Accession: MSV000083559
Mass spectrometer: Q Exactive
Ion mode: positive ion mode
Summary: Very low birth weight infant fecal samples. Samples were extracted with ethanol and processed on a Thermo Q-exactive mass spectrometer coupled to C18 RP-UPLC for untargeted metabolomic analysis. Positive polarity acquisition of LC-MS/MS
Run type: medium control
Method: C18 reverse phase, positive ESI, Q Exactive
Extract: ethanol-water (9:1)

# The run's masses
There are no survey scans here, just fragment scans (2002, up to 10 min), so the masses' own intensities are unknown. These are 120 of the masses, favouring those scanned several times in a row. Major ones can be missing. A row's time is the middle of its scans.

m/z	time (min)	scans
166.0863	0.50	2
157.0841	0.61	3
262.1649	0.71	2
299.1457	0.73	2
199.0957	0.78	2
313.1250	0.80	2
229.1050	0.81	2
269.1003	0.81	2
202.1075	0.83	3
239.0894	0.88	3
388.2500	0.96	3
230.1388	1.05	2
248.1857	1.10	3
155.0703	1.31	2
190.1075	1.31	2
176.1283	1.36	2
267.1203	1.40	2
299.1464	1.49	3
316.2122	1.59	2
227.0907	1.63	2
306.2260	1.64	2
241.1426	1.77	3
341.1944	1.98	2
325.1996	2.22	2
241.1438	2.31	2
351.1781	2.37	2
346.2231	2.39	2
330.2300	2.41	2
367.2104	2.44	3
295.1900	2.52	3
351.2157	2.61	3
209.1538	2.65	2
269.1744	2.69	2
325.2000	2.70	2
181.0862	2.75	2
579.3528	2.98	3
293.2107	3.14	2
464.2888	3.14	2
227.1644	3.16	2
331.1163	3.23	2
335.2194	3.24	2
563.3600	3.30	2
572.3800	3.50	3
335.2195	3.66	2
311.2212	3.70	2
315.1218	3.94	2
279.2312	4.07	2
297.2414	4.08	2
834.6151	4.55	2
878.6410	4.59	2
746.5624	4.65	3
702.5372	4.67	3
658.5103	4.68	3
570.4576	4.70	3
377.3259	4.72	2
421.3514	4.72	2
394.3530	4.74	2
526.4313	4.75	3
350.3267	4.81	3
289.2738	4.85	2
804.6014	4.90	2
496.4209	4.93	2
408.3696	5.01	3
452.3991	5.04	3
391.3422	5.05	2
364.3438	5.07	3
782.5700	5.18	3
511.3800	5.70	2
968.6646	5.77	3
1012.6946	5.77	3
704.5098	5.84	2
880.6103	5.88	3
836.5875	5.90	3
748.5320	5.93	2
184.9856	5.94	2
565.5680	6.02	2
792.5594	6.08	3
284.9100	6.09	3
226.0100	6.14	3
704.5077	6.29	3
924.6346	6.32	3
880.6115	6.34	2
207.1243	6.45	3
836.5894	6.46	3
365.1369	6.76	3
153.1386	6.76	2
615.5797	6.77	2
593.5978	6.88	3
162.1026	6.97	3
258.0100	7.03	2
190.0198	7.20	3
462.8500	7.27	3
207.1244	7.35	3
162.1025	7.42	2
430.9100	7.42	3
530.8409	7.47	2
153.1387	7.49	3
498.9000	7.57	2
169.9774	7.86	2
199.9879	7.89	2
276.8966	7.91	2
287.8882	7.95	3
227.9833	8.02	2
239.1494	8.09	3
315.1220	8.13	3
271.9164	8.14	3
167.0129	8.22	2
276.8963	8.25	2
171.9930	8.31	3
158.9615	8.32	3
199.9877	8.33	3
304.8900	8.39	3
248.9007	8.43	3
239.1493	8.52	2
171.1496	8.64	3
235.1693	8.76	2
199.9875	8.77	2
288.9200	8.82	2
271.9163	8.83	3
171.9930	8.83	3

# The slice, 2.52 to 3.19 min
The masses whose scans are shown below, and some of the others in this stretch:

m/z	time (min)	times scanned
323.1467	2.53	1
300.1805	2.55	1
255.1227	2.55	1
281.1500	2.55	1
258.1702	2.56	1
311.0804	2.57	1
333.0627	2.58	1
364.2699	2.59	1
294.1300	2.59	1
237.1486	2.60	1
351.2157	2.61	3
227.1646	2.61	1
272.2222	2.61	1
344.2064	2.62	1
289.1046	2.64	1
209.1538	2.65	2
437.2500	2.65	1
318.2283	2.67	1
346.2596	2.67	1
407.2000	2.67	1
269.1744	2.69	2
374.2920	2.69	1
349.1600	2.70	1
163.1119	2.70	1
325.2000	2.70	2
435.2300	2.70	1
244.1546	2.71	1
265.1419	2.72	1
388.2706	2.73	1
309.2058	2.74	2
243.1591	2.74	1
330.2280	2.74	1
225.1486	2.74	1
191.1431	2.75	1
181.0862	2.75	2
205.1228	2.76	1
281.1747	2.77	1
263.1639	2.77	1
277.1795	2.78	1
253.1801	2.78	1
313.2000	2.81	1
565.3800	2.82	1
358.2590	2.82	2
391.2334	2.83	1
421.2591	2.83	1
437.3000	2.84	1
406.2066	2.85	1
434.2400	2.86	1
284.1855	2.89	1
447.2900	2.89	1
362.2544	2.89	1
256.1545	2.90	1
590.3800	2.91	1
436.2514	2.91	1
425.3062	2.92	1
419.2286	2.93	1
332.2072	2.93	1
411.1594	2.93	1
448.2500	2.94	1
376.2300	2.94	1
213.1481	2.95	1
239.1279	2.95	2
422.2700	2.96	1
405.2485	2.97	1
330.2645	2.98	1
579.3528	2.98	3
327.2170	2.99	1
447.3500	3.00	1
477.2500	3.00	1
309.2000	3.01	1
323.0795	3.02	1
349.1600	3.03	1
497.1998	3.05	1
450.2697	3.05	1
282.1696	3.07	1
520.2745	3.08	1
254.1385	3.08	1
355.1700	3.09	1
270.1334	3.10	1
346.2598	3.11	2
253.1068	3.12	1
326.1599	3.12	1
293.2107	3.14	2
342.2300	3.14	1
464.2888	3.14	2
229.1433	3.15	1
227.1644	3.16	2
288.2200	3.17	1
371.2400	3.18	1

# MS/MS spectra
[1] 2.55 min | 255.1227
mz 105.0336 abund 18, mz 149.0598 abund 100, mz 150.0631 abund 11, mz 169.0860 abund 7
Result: Likely 2-[2-(2-hydroxyethoxy)ethoxy]ethyl benzoate, O=C(OCCOCCOCCO)c1ccccc1 (C13H18O5, [M+H]+).
Fragment ions:
  105.0336 C7H5O+ benzoyl
  149.0598 C9H9O2+ (C4H10O3 lost)
  169.0860 C9H13O3+ (C4H6O2 lost)
Candidates for C13H18O5 [M+H]+, with the chance of each:
  2-[2-(2-hydroxyethoxy)ethoxy]ethyl benzoate, O=C(OCCOCCOCCO)c1ccccc1, p=79%
  none of these, p=21%

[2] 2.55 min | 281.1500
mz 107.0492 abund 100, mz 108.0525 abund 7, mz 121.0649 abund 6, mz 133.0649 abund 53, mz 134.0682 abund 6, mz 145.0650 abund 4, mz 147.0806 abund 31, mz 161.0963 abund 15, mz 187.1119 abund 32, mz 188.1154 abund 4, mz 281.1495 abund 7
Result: Formula candidates: C14H21N2O4+, score 0.57. If right, neutral C14H20N2O4, [M+H]+. Under C14H21N2O4+: fragment formulas: 187.1119 C13H15O+, 161.0963 C11H13O+, 147.0806 C10H11O+, 145.0650 C10H9O+, 133.0649 C9H9O+, 121.0649 C8H9O+, 107.0492 C7H7O+.

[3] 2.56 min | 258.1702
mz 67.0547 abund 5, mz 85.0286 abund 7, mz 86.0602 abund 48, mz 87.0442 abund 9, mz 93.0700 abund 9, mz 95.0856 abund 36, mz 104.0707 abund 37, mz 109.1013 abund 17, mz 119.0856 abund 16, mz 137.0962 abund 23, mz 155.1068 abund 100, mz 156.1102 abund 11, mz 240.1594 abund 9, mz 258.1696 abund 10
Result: Likely formula C13H23NO4 ([M+H]+, ion C13H24NO4+).
Fragment ions:
  67.0547 C5H7+ (C8H17NO4 lost)
  85.0286 C4H5O2+ (C9H19NO2 lost)
  86.0602 C4H8NO+ (C9H16O3 lost)
  87.0442 C4H7O2+ (C9H17NO2 lost)
  93.0700 C7H9+ (C6H15NO4 lost)
  95.0856 C7H11+ (C6H13NO4 lost)
  104.0707 C4H10NO2+ (C9H14O2 lost)
  109.1013 C8H13+ (C5H11NO4 lost)
  119.0856 C9H11+
  137.0962 C9H13O+ (C4H11NO3 lost)
  155.1068 C9H15O2+ (C4H9NO2 lost)
  240.1594 C13H22NO3+ (H2O lost)
  258.1696 C13H24NO4+ precursor

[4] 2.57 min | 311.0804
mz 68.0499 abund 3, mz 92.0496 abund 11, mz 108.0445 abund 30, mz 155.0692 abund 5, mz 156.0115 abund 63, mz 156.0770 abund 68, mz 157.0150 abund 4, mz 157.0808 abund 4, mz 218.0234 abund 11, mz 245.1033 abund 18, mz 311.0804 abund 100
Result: Level 2: Sulfadimethoxine | C12H14N4O4S | [M+H]+ | COc1cc(NS(=O)(=O)c2ccc(N)cc2)nc(OC)n1 Ambiguous: Sulfadoxine (COc1ncnc(NS(=O)(=O)c2ccc(N)cc2)c1OC) fits too.
Fragment ions:
  92.0496 C6H6N+
  108.0445 C6H6NO+
  156.0115 C6H6NO2S+ (C6H9N3O2 lost)
  156.0770 C6H10N3O2+ (C6H5NO2S lost)
  218.0234 C6H8N3O4S+ (C6H7N lost)
  245.1033 C12H13N4O2+ (H2O2S lost)
  311.0804 C12H15N4O4S+ precursor

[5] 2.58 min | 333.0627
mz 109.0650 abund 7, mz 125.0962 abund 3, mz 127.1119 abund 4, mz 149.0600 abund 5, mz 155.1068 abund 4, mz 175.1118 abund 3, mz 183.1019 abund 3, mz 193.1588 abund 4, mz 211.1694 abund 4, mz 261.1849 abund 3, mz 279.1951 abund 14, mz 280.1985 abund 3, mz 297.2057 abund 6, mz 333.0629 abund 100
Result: Elutes with scan 4, and the two masses fit one molecule, C12H14N4O4S, as [M+H]+ there and [M+Na]+ here. The ion is then C12H14N4NaO4S+.

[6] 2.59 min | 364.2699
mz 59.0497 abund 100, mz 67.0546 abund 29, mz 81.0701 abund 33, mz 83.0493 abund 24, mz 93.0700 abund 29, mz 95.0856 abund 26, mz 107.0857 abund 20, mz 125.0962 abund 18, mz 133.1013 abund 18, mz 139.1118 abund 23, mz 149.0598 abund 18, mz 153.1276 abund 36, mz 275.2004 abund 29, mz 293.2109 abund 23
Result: Likely formula C18H34O6 ([M+NH4]+, ion C18H38NO6+).
Fragment ions:
  59.0497 C3H7O+
  67.0546 C5H7+
  81.0701 C6H9+
  83.0493 C5H7O+
  93.0700 C7H9+
  95.0856 C7H11+
  107.0857 C8H11+
  125.0962 C8H13O+
  133.1013 C10H13+
  139.1118 C9H15O+
  149.0598 C9H9O2+
  153.1276 C10H17O+
  275.2004 C18H27O2+
  293.2109 C18H29O3+

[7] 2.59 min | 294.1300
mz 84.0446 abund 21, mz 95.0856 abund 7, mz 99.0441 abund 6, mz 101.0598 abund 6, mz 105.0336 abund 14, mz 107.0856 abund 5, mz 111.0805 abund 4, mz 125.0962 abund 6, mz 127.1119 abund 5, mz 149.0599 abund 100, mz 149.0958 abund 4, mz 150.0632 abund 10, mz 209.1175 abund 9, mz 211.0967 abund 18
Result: Tentative composition C13H21NNaO5+. Another ion of the same compound would help confirm this.
Fragment ions:
  84.0446 C4H6NO+
  95.0856 C7H11+ (C6H10NNaO5 lost)
  99.0441 C5H7O2+ (C8H14NNaO3 lost)
  101.0598 C5H9O2+ (C8H12NNaO3 lost)
  105.0336 C7H5O+
  107.0856 C8H11+ (C5H10NNaO5 lost)
  111.0805 C7H11O+ (C6H10NNaO4 lost)
  125.0962 C8H13O+ (C5H8NNaO4 lost)
  127.1119 C8H15O+ (C5H6NNaO4 lost)
  149.0599 C9H9O2+
  149.0958 C10H13O+ (C3H8NNaO4 lost)
  209.1175 C12H17O3+ (CH4NNaO2 lost)
  211.0967 C11H15O4+ (C2H6NNaO lost)

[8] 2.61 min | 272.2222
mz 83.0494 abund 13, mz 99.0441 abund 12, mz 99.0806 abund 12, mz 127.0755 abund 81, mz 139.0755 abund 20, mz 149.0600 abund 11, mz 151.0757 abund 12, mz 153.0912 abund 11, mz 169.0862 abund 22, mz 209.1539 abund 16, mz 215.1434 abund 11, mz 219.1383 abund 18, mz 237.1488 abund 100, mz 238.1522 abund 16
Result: Likely formula C15H26O3 ([M+NH4]+, ion C15H30NO3+). Much of the strong signal is not assigned to this ion.

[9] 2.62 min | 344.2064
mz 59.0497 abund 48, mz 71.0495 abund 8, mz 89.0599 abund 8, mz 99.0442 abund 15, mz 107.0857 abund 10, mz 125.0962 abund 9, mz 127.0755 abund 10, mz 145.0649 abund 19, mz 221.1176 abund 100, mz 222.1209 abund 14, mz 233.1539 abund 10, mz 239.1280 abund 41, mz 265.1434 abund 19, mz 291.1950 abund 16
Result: Likely formula C17H26O6 ([M+NH4]+, ion C17H30NO6+). This scan alone may not settle the call.
Fragment ions:
  59.0497 C3H7O+
  71.0495 C4H7O+
  89.0599 C4H9O2+
  99.0442 C5H7O2+
  107.0857 C8H11+
  125.0962 C8H13O+
  127.0755 C7H11O2+
  145.0649 C10H9O+
  233.1539 C15H21O2+
  239.1280 C13H19O4+ (C4H11NO2 lost)
  265.1434 C15H21O4+

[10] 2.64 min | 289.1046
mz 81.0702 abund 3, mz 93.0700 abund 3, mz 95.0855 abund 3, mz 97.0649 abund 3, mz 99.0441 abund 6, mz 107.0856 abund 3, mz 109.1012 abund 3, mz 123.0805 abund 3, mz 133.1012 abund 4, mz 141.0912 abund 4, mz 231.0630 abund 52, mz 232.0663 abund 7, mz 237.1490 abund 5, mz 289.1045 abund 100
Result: Likely formula C14H18O5 ([M+Na]+, ion C14H18NaO5+).
Fragment ions:
  81.0702 C6H9+
  93.0700 C7H9+ (C7H9NaO5 lost)
  95.0855 C7H11+ (C7H7NaO5 lost)
  97.0649 C6H9O+ (C8H9NaO4 lost)
  99.0441 C5H7O2+ (C9H11NaO3 lost)
  107.0856 C8H11+ (C6H7NaO5 lost)
  109.1012 C8H13+ (C6H5NaO5 lost)
  123.0805 C8H11O+ (C6H7NaO4 lost)
  133.1012 C10H13+ (C4H5NaO5 lost)
  141.0912 C8H13O2+ (C6H5NaO3 lost)
  231.0630 C11H12NaO4+ (C3H6O lost)
  289.1045 C14H18NaO5+ precursor

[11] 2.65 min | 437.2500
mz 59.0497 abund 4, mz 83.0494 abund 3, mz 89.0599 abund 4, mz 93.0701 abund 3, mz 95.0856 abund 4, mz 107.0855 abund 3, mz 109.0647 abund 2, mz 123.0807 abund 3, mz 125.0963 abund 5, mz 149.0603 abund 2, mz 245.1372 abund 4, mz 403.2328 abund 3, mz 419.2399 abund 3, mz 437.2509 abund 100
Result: Tentative composition C22H38NaO7+. This spectrum alone may not be enough to confirm it.
Fragment ions:
  59.0497 C3H7O+
  83.0494 C5H7O+
  89.0599 C4H9O2+
  93.0701 C7H9+
  95.0856 C7H11+
  107.0855 C8H11+
  109.0647 C7H9O+
  123.0807 C8H11O+
  125.0963 C8H13O+
  149.0603 C9H9O2+
  419.2399 C22H36NaO6+ (H2O lost)
  437.2509 C22H38NaO7+ precursor

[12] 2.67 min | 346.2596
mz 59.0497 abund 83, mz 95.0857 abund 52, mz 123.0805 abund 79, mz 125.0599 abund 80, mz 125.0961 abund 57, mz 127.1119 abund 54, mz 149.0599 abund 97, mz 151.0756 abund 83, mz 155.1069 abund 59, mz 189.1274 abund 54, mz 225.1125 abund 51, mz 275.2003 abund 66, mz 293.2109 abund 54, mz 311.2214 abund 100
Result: Tentative composition C18H36NO5+. This scan alone may not settle the call.
Fragment ions:
  59.0497 C3H7O+
  95.0857 C7H11+
  123.0805 C8H11O+
  125.0599 C7H9O2+
  125.0961 C8H13O+
  127.1119 C8H15O+
  149.0599 C9H9O2+
  151.0756 C9H11O2+
  155.1069 C9H15O2+ (C9H21NO3 lost)
  189.1274 C13H17O+
  275.2003 C18H27O2+
  293.2109 C18H29O3+ (2 H2O + NH3 lost)
  311.2214 C18H31O4+ (H2O + NH3 lost)

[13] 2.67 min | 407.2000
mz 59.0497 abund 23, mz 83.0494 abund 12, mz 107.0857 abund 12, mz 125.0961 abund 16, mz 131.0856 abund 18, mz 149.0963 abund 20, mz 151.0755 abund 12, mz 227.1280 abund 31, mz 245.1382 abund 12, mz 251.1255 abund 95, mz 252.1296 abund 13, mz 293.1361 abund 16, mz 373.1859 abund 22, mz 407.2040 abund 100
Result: Small ions: 131.0856 C10H11+, 107.0857 C8H11+, 59.0497 C3H7O+. Formula candidates: C17H31N2O9+, score 0.10.

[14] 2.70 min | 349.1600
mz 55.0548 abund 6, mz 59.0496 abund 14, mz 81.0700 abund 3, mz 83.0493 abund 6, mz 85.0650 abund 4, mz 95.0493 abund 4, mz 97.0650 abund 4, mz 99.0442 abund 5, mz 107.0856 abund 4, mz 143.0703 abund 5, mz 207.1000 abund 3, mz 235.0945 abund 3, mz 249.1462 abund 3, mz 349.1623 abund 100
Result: Comes out with scan 9, and together they fit one molecule, C17H26O6, as [M+NH4]+ there and [M+Na]+ here. The ion is then C17H26NaO6+.
Fragment ions:
  55.0548 C4H7+
  59.0496 C3H7O+
  81.0700 C6H9+
  83.0493 C5H7O+
  85.0650 C5H9O+
  95.0493 C6H7O+
  97.0650 C6H9O+
  99.0442 C5H7O2+
  107.0856 C8H11+
  143.0703 C7H11O3+
  207.1000 C10H16NaO3+ (C7H10O3 lost)
  235.0945 C11H16NaO4+ (C6H10O2 lost)
  249.1462 C13H22NaO3+ (C4H4O3 lost)
  349.1623 C17H26NaO6+ precursor

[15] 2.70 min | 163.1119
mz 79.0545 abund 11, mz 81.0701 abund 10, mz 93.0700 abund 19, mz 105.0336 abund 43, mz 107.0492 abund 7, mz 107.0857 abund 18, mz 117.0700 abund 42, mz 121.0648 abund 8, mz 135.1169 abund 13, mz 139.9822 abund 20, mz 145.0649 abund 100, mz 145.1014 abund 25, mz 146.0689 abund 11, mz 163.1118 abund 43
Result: Ion formula C11H15O+; adduct and structure open.
Fragment ions:
  79.0545 C6H7+ (C5H8O lost)
  81.0701 C6H9+ (C5H6O lost)
  93.0700 C7H9+ (C4H6O lost)
  105.0336 C7H5O+ (C4H10 lost)
  107.0492 C7H7O+ (C4H8 lost)
  107.0857 C8H11+ (C3H4O lost)
  117.0700 C9H9+ (C2H6O lost)
  121.0648 C8H9O+ (C3H6 lost)
  135.1169 C10H15+ (CO lost)
  145.1014 C11H13+ (H2O lost)
  163.1118 C11H15O+ precursor

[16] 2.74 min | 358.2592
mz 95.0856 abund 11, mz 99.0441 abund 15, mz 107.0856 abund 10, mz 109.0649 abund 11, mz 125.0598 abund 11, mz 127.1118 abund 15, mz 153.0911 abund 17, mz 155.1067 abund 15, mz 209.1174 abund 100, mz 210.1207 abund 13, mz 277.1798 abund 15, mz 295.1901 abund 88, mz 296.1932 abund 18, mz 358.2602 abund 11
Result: Likely formula C19H32O5 ([M+NH4]+, ion C19H36NO5+). This scan alone may not settle the call.
Fragment ions:
  95.0856 C7H11+
  99.0441 C5H7O2+
  107.0856 C8H11+
  109.0649 C7H9O+
  125.0598 C7H9O2+
  127.1118 C8H15O+
  153.0911 C9H13O2+
  155.1067 C9H15O2+
  277.1798 C17H25O3+
  295.1901 C17H27O4+
  358.2602 C19H36NO5+ precursor

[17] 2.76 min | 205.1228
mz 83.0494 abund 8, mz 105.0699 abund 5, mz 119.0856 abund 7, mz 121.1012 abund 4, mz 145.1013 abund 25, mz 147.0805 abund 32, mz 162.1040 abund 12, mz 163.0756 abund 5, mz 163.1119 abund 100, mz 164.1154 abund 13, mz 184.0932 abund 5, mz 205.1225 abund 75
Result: Ion formula C13H17O2+; adduct and structure open.
Fragment ions:
  83.0494 C5H7O+ (C8H10O lost)
  105.0699 C8H9+ (C5H8O2 lost)
  119.0856 C9H11+ (C4H6O2 lost)
  121.1012 C9H13+ (C4H4O2 lost)
  145.1013 C11H13+ (C2H4O2 lost)
  147.0805 C10H11O+ (C3H6O lost)
  162.1040 C11H14O+•
  163.0756 C10H11O2+ (C3H6 lost)
  163.1119 C11H15O+ (C2H2O lost)
  205.1225 C13H17O2+ precursor

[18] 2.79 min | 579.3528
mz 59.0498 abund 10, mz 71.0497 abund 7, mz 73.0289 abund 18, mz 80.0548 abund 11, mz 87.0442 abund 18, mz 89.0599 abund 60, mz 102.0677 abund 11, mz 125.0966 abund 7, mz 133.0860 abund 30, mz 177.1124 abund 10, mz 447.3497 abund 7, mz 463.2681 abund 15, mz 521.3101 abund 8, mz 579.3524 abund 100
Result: Small ions: 125.0966 C8H13O+, 89.0599 C4H9O2+, 87.0442 C4H7O2+, 73.0289 C3H5O2+, 71.0497 C4H7O+, 59.0498 C3H7O+. Commonly read as 89.0599 (polyethylene glycol unit), though other structures fit. Formula candidates: C32H51O9+, score 0.29.

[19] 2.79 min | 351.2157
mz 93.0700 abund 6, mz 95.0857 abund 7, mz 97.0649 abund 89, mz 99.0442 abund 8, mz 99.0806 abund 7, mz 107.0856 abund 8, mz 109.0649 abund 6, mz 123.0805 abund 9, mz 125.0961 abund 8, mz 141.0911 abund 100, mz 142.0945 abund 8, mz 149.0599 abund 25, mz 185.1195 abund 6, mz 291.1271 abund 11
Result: Small ions: 107.0856 C8H11+, 95.0857 C7H11+, 93.0700 C7H9+. Formula candidates: C20H31O5+, score 0.33.

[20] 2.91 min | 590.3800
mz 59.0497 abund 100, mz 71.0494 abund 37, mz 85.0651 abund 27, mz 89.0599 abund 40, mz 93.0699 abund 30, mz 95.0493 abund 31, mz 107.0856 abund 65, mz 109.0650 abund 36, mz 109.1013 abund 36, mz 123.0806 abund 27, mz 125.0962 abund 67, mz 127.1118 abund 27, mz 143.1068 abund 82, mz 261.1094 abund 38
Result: Small ions: 109.1013 C8H13+, 107.0856 C8H11+, 93.0699 C7H9+, 89.0599 C4H9O2+, 59.0497 C3H7O+. Commonly read as 89.0599 (polyethylene glycol unit), though other structures fit. Formula candidates: C30H57NO8P+, score 0.21.

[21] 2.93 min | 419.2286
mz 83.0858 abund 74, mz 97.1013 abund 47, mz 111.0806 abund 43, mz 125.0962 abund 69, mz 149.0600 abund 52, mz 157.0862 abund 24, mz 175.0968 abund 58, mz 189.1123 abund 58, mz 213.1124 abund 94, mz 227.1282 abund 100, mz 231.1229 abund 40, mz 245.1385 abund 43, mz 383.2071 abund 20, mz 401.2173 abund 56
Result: Tentative composition C20H35O9+.
Fragment ions:
  83.0858 C6H11+
  97.1013 C7H13+
  111.0806 C7H11O+
  125.0962 C8H13O+
  149.0600 C9H9O2+
  157.0862 C8H13O3+
  175.0968 C8H15O4+
  189.1123 C9H17O4+
  213.1124 C11H17O4+
  227.1282 C12H19O4+ (C8H16O5 lost)
  231.1229 C11H19O5+ (C9H16O4 lost)
  245.1385 C12H21O5+ (C8H14O4 lost)
  383.2071 C20H31O7+ (2 H2O lost)
  401.2173 C20H33O8+ (H2O lost)

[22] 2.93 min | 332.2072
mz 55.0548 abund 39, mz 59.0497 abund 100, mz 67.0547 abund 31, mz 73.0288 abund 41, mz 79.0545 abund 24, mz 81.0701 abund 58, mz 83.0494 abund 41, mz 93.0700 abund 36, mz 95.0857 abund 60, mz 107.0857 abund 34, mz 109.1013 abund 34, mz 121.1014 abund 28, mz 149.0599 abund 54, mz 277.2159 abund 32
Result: Tentative composition C16H30NO6+. This scan alone may not settle the call.
Fragment ions:
  55.0548 C4H7+
  59.0497 C3H7O+
  67.0547 C5H7+
  73.0288 C3H5O2+
  79.0545 C6H7+
  81.0701 C6H9+
  83.0494 C5H7O+
  93.0700 C7H9+
  95.0857 C7H11+
  107.0857 C8H11+
  109.1013 C8H13+
  121.1014 C9H13+
  149.0599 C9H9O2+

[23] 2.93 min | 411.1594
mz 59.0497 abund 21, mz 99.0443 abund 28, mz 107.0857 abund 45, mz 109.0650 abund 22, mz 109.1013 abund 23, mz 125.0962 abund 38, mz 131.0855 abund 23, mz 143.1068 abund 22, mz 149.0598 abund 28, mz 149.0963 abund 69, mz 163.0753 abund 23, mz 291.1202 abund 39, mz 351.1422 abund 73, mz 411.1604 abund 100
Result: Small ions: 131.0855 C10H11+, 109.1013 C8H13+, 107.0857 C8H11+, 59.0497 C3H7O+. Formula candidates: C15H27N2O11+, score 0.12.

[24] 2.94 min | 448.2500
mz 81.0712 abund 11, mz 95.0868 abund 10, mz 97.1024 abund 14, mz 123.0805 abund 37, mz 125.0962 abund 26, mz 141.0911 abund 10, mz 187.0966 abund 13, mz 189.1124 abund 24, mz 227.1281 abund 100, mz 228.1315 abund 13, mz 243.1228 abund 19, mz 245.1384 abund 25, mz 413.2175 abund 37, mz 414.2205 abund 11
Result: Tentative composition C21H38NO9+.
Fragment ions:
  123.0805 C8H11O+
  125.0962 C8H13O+
  141.0911 C8H13O2+
  187.0966 C9H15O4+
  189.1124 C9H17O4+
  227.1281 C12H19O4+
  243.1228 C12H19O5+
  245.1384 C12H21O5+
  413.2175 C21H33O8+ (H2O + NH3 lost)

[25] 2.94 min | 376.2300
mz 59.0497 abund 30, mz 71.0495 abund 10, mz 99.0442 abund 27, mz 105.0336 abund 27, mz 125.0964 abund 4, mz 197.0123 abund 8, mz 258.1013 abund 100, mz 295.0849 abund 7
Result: Tentative composition C18H34NO7+. This scan alone may not settle the call. Much of the strong signal is not assigned to this ion.

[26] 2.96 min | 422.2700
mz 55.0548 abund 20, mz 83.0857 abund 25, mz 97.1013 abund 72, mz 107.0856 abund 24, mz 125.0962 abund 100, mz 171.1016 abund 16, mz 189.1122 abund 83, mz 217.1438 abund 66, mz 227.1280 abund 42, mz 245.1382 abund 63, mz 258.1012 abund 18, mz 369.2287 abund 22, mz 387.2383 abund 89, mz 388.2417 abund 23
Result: Small ions: 107.0856 C8H11+, 97.1013 C7H13+, 83.0857 C6H11+, 55.0548 C4H7+.

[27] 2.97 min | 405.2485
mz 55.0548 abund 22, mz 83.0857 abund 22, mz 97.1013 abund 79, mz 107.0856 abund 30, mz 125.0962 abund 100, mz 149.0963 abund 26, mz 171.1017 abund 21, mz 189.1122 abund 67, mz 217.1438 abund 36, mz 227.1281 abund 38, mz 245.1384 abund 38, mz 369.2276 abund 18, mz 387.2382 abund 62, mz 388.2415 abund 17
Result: Tentative composition C20H37O8+.
Fragment ions:
  55.0548 C4H7+
  83.0857 C6H11+
  97.1013 C7H13+
  107.0856 C8H11+
  125.0962 C8H13O+
  149.0963 C10H13O+
  171.1017 C9H15O3+
  189.1122 C9H17O4+
  217.1438 C11H21O4+ (C9H16O4 lost)
  227.1281 C12H19O4+ (C8H18O4 lost)
  245.1384 C12H21O5+ (C8H16O3 lost)
  369.2276 C20H33O6+ (2 H2O lost)
  387.2382 C20H35O7+ (H2O lost)

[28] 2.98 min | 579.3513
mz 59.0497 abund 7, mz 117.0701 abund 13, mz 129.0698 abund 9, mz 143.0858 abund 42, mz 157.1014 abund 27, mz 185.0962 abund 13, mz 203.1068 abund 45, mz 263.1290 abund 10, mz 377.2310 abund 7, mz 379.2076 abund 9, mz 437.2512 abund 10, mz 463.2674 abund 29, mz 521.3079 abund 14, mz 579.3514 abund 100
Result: Tentative composition C30H52NaO9+.
Fragment ions:
  59.0497 C3H7O+
  117.0701 C9H9+
  129.0698 C10H9+
  143.0858 C11H11+
  157.1014 C12H13+
  185.0962 C13H13O+
  203.1068 C13H15O2+
  263.1290 C15H19O4+
  379.2076 C19H32NaO6+
  463.2674 C24H40NaO7+ (C6H12O2 lost)
  579.3514 C30H52NaO9+ precursor

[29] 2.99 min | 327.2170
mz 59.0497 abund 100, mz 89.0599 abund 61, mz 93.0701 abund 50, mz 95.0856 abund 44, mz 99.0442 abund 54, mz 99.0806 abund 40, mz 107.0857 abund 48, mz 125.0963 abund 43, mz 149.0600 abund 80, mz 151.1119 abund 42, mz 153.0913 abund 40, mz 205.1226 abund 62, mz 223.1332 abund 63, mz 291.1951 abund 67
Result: Ion formula C18H31O5+; adduct and structure open. This scan alone may not settle the call.
Fragment ions:
  59.0497 C3H7O+
  93.0701 C7H9+
  95.0856 C7H11+
  99.0442 C5H7O2+
  99.0806 C6H11O+
  107.0857 C8H11+
  125.0963 C8H13O+
  149.0600 C9H9O2+
  151.1119 C10H15O+ (C8H16O4 lost)
  153.0913 C9H13O2+ (C9H18O3 lost)
  223.1332 C13H19O3+ (C5H12O2 lost)
  291.1951 C18H27O3+ (2 H2O lost)

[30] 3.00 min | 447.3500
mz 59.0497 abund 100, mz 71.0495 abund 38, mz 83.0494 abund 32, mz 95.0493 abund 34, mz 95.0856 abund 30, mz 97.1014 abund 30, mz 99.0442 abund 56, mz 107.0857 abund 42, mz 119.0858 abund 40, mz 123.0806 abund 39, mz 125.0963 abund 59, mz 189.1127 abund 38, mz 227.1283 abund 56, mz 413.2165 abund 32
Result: Small ions: 119.0858 C9H11+, 107.0857 C8H11+, 97.1014 C7H13+, 95.0856 C7H11+, 71.0495 C4H7O+, 59.0497 C3H7O+. Formula candidates: C25H51O4S+, score 0.29.

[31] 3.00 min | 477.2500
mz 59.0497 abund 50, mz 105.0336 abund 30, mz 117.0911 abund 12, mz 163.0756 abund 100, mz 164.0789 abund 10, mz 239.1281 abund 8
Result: Ion formula C26H37O8+; adduct and structure open.
Fragment ions:
  59.0497 C3H7O+
  105.0336 C7H5O+
  117.0911 C6H13O2+
  163.0756 C10H11O2+
  239.1281 C13H19O4+

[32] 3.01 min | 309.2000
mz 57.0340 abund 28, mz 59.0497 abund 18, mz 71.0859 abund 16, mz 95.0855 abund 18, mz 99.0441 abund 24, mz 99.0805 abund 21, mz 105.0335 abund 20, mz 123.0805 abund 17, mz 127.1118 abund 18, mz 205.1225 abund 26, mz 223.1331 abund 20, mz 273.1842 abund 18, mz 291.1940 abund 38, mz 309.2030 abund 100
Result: Small ions: 95.0855 C7H11+, 71.0859 C5H11+, 59.0497 C3H7O+, 57.0340 C3H5O+.

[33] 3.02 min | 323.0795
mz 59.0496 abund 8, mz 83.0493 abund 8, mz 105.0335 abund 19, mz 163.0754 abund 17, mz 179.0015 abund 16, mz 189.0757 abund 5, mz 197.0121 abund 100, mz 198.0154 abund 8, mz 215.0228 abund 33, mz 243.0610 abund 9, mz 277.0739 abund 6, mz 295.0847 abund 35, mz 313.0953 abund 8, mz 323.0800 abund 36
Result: Reads as metal adduct ion. This scan alone may not settle the call.

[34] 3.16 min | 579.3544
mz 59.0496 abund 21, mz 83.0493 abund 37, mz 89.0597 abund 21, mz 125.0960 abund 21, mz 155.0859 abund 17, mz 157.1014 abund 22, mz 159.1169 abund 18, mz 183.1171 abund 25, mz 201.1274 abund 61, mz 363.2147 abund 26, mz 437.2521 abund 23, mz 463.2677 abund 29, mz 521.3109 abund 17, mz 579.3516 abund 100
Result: Small ions: 159.1169 C12H15+, 157.1014 C12H13+, 155.0859 C12H11+, 89.0597 C4H9O2+, 59.0496 C3H7O+. Commonly read as 89.0597 (polyethylene glycol unit), though other structures fit. Formula candidates: C32H51O9+, score 0.45.

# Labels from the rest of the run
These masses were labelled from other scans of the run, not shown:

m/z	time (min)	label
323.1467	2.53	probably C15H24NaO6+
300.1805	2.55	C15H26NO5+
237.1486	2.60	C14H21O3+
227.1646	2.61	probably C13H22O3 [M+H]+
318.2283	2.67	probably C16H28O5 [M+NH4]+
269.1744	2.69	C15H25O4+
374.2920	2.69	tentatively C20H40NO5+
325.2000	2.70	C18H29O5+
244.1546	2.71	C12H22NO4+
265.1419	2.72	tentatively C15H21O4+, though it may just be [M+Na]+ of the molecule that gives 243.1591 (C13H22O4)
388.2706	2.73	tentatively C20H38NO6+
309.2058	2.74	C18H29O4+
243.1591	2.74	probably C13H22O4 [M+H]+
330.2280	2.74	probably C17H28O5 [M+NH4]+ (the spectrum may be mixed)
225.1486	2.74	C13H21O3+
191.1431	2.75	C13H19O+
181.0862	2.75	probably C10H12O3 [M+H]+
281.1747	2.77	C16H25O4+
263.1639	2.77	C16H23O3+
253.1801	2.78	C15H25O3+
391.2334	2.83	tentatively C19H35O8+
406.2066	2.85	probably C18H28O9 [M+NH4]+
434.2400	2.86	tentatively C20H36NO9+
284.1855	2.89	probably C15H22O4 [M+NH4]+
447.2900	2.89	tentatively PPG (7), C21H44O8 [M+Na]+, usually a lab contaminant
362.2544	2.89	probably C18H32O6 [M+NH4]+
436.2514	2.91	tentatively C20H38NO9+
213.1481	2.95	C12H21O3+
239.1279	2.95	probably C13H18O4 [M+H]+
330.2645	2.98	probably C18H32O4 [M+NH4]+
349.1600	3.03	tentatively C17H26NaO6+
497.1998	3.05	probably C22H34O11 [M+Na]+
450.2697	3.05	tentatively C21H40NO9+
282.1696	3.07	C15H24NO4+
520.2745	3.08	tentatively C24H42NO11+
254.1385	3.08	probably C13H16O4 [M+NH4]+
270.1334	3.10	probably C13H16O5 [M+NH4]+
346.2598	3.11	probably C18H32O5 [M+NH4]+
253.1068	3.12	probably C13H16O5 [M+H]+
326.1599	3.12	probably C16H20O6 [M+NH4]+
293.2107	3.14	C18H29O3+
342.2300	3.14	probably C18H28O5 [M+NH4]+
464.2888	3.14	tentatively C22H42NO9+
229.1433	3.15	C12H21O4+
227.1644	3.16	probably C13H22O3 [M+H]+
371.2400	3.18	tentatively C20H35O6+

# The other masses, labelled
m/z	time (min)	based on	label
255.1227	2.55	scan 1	likely 2-[2-(2-hydroxyethoxy)ethoxy]ethyl benzoate, C13H18O5 [M+H]+, usually a lab contaminant
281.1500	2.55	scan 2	unknown
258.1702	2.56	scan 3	probably C13H23NO4 [M+H]+
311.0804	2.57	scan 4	putatively Sulfadimethoxine or an isomer, C12H14N4O4S [M+H]+, often an added standard
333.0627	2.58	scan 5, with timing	probably [M+Na]+ of the molecule that gives 311.0804 (putatively Sulfadimethoxine or an isomer), often an added standard
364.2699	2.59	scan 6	probably C18H34O6 [M+NH4]+
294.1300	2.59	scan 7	tentatively C13H21NNaO5+
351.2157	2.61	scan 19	unknown
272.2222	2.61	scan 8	probably C15H26O3 [M+NH4]+ (the spectrum may be mixed)
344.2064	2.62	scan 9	probably C17H26O6 [M+NH4]+
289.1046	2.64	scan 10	probably C14H18O5 [M+Na]+
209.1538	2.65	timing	probably [M+H-H2O]+ of the molecule that gives 227.1646 (C13H22O3)
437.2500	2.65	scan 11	tentatively C22H38NaO7+
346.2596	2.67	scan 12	tentatively C18H36NO5+
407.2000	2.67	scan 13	unknown
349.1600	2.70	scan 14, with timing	probably [M+Na]+ of the molecule that gives 344.2064 (C17H26O6)
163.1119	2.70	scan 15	C11H15O+
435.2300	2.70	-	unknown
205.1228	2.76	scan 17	C13H17O2+
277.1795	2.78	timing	probably [M+H-2H2O]+ of the molecule that gives 330.2280 (C17H28O5)
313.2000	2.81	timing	probably [M+H]+ of the molecule that gives 330.2280 (C17H28O5)
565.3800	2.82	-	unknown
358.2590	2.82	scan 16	probably C19H32O5 [M+NH4]+
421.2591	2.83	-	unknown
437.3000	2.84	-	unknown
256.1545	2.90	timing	probably [M+NH4]+ of the molecule that gives 239.1279 (C13H18O4)
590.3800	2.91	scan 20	unknown
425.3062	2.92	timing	probably [M+H]+ of the molecule that gives 447.2900 (tentatively PPG (7)), usually a lab contaminant
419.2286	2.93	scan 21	tentatively C20H35O9+
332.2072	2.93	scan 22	tentatively C16H30NO6+
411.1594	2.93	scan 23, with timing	probably [M+Na]+ of the molecule that gives 406.2066 (C18H28O9)
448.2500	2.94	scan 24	tentatively C21H38NO9+
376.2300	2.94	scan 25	tentatively C18H34NO7+ (the spectrum may be mixed)
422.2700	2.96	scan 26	unknown
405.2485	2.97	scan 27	tentatively C20H37O8+
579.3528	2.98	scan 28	tentatively C30H52NaO9+
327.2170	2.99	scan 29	probably C18H31O5+
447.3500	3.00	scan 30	unknown
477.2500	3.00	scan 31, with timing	probably [2M+H]+ of the molecule that gives 239.1279 (C13H18O4)
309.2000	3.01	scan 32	unknown
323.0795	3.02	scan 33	probably a metal adduct ion
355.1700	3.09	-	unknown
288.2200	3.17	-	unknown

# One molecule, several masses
- At 2.57 min, 2 masses probably come from one molecule, putatively Sulfadimethoxine or an isomer (C12H14N4O4S), often an added standard: 311.0804 [M+H]+ and 333.0627 [M+Na]+.
- At 2.61 min, 2 masses probably come from one molecule, C13H22O3: 227.1646 [M+H]+ and 209.1538 [M+H-H2O]+.
- At 2.62 min, 2 masses probably come from one molecule, C17H26O6: 344.2064 [M+NH4]+ and 349.1600 [M+Na]+.
- At 2.74 min, 3 masses probably come from one molecule, C17H28O5: 330.2280 [M+NH4]+, 313.2000 [M+H]+ and 277.1795 [M+H-2H2O]+.
- At 2.85 min, 2 masses probably come from one molecule, C18H28O9: 406.2066 [M+NH4]+ and 411.1594 [M+Na]+.
- At 2.89 min, 2 masses probably come from one molecule, tentatively PPG (7) (C21H44O8), usually a lab contaminant: 447.2900 [M+Na]+ and 425.3062 [M+H]+.
- At 2.95 min, 3 masses probably come from one molecule, C13H18O4: 239.1279 [M+H]+, 256.1545 [M+NH4]+ and 477.2500 [2M+H]+.